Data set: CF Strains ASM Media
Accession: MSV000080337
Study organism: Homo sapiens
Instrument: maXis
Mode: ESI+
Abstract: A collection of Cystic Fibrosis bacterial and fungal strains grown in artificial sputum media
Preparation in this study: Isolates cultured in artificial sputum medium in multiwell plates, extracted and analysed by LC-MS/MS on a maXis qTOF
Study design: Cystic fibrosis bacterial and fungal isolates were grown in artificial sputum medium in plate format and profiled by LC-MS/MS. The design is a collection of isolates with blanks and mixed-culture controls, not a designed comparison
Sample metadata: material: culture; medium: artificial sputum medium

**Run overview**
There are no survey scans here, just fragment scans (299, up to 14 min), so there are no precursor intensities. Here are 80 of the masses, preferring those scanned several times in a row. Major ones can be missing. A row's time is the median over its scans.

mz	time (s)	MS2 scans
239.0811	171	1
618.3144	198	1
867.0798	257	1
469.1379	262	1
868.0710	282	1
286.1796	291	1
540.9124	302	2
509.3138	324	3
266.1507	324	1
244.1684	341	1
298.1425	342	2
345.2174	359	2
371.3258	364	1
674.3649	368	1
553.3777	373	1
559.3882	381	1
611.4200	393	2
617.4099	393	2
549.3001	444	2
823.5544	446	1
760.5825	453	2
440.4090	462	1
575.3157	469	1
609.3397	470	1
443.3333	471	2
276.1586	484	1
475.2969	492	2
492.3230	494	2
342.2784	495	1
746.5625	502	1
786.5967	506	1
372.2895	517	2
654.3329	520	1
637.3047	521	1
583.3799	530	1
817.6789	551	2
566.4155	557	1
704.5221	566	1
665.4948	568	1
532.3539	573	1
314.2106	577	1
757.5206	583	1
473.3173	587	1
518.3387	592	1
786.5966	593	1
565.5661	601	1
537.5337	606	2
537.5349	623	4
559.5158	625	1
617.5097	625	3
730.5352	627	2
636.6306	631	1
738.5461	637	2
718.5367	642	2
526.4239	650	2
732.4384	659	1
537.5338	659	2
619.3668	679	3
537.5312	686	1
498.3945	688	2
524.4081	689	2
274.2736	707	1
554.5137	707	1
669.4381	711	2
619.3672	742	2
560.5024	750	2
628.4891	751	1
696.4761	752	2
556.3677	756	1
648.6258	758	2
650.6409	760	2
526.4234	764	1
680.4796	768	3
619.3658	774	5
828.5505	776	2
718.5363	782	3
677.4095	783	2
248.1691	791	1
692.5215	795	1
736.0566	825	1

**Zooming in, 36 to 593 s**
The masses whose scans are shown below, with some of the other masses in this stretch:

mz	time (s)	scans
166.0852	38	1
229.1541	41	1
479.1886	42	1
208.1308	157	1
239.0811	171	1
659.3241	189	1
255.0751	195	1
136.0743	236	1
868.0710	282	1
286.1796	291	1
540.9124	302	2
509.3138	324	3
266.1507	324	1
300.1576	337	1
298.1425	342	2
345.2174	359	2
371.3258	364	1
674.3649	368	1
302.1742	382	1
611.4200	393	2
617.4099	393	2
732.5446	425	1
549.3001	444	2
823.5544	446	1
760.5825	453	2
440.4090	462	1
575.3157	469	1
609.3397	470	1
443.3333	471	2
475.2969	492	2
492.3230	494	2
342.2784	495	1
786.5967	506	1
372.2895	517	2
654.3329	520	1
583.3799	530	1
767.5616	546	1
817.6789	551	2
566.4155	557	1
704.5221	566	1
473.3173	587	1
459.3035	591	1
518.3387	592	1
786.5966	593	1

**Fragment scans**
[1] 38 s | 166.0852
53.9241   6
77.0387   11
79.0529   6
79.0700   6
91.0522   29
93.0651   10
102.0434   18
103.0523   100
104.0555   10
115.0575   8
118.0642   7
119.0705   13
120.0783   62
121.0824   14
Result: Precursor loses C2H5NO2 to 91.0522. Small ions: 119.0705 C5H11O3+, 77.0387 C6H5+. No confident formula. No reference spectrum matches.

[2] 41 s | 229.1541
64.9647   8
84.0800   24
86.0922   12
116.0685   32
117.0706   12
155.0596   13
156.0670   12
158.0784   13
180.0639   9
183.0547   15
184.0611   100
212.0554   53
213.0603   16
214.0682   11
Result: Ion formula probably C11H21N2O3+. A better scan would help confirm this. Some main peaks are unassigned, so the spectrum may be mixed.

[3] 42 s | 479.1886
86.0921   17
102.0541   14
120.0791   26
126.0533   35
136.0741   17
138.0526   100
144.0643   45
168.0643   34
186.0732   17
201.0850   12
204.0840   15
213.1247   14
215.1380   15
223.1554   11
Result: Fragments: 215.1380 C10H19N2O3+, 168.0643 C8H10NO3+, 144.0643 C6H10NO3+. [M+H]+ of C19H30N2O12; a weak lead is (NAG)(anNAM)-None, CC(=O)NC1C(OC2C3COC(O3)C(NC(C)=O)C2OC(C)C(=O)O)OC(CO)C(O)C1O or something close to it.

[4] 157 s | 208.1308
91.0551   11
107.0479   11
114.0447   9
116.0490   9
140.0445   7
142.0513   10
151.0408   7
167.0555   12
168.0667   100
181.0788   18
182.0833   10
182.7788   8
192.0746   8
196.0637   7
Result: No confident formula. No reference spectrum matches.

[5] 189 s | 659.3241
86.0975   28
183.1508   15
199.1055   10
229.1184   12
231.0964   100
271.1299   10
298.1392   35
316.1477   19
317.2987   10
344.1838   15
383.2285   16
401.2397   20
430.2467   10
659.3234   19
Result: Peaks explained: 298.1392 C13H20N3O5+, 86.0975 C5H12N+. Ion formula probably C28H47N6O12+.

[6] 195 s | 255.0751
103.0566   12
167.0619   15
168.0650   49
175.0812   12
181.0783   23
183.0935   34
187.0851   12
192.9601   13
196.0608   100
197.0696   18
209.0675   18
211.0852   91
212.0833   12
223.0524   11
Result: Precursor loses CO2 to 211.0852. Peaks explained: 211.0852 C13H11N2O+, 197.0696 C12H9N2O+. Ion C14H11N2O3+, likely [M+H]+ of C14H10N2O3; structure open. Some main peaks are unassigned, so the spectrum may be mixed.

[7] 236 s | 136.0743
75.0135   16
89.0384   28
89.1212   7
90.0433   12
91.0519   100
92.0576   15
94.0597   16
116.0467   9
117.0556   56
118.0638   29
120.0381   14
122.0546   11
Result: Precursor loses H2O to 118.0638, CH3NO to 91.0519. Small ions: 89.0384 C7H5+. No confident formula. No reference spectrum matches.

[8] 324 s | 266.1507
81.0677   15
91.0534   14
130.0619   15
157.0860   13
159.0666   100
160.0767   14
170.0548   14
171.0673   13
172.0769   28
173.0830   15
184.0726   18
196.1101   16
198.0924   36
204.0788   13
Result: Ion C16H21NNaO+, likely [M+Na]+ of C16H21NO; structure open. Another ion of the same compound would help confirm this.

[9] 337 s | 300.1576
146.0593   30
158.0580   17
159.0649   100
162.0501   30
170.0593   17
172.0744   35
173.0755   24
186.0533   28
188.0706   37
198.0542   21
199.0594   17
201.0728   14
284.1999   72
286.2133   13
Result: Ion formula probably C18H22NO3+. A better scan would help confirm this. Some main peaks are unassigned, so the spectrum may be mixed.

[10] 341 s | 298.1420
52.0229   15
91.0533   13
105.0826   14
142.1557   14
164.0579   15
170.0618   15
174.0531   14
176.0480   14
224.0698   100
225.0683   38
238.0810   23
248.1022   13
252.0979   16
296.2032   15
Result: Ion formula C18H20NO3+; adduct and structure open. A better scan would help confirm this. Some main peaks are unassigned, so the spectrum may be mixed.

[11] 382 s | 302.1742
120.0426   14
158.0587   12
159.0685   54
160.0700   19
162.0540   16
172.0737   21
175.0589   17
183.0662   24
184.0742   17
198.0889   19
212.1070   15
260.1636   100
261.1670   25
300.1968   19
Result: Precursor loses C2H2O to 260.1636. Fragment formulas: 260.1636 C16H22NO2+, 212.1070 C14H14NO+, 162.0540 C9H8NO2+. Ion formula probably C18H24NO3+.

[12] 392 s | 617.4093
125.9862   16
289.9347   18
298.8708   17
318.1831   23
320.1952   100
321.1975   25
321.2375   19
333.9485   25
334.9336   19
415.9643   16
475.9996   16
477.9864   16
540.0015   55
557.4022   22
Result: Ion formula probably C40H54N2NaO2+. Another ion of the same compound would help confirm this. Some main peaks are unassigned, so the spectrum may be mixed.

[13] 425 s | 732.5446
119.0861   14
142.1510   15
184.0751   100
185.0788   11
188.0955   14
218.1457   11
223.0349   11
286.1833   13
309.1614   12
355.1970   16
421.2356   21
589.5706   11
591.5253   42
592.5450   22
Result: Precursor loses C2H8NO4P to 591.5253. Small ions: 119.0861 C9H11+. No confident formula. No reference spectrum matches.

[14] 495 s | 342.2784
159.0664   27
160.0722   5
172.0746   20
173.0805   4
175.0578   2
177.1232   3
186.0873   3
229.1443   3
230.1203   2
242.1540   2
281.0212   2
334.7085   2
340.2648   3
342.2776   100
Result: Peaks explained: 242.1540 C16H20NO+, 172.0746 C11H10NO+. Ion formula probably C23H36NO+.

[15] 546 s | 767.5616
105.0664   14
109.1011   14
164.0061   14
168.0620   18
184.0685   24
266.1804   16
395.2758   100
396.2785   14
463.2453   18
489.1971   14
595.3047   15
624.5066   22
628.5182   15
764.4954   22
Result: Ion formula probably C42H81NaO8P+. Another ion of the same compound would help confirm this.

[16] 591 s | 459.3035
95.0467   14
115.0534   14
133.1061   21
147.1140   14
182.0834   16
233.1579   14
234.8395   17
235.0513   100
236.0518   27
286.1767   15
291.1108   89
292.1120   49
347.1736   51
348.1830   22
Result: Ion formula C28H44O3P+; adduct and structure open. A better scan would help confirm this. Some main peaks are unassigned, so the spectrum may be mixed.

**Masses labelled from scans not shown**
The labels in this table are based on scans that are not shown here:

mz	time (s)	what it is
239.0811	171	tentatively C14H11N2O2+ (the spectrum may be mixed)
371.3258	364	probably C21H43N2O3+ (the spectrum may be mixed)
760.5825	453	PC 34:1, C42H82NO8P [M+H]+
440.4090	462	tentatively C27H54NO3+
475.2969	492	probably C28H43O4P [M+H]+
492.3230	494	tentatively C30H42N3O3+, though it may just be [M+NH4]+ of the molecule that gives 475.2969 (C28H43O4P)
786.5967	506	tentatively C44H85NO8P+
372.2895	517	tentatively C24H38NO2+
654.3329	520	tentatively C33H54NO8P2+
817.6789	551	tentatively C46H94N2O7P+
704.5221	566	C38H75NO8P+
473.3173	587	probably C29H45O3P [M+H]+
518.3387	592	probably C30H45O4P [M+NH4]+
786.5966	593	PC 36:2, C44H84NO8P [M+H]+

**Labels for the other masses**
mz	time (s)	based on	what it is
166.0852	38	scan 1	unknown
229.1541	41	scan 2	tentatively C11H21N2O3+ (the spectrum may be mixed)
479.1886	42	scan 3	tentatively (NAG)(anNAM)-None or an isomer, C19H30N2O12 [M+H]+
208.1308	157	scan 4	unknown
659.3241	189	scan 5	tentatively C28H47N6O12+
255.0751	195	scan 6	probably C14H10N2O3 [M+H]+ (the spectrum may be mixed)
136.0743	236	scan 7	unknown
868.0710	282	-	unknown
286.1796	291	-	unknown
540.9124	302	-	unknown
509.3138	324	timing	probably [2M+Na]+ of the molecule that gives 266.1507 (C16H21NO)
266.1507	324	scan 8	probably C16H21NO [M+Na]+
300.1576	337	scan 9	tentatively C18H22NO3+ (the spectrum may be mixed)
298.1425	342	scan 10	probably C18H20NO3+ (the spectrum may be mixed)
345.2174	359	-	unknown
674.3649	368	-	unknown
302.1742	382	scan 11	tentatively C18H24NO3+
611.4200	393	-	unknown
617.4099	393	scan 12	tentatively C40H54N2NaO2+ (the spectrum may be mixed)
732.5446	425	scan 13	unknown
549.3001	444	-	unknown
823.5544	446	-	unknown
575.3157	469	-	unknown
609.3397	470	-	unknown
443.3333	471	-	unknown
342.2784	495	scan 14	tentatively C23H36NO+
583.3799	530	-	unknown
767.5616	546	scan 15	tentatively C42H81NaO8P+
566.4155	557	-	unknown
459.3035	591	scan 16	probably C28H44O3P+ (the spectrum may be mixed)

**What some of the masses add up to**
- At 324 s, 2 masses probably come from one molecule, C16H21NO: 266.1507 [M+Na]+ and 509.3138 [2M+Na]+.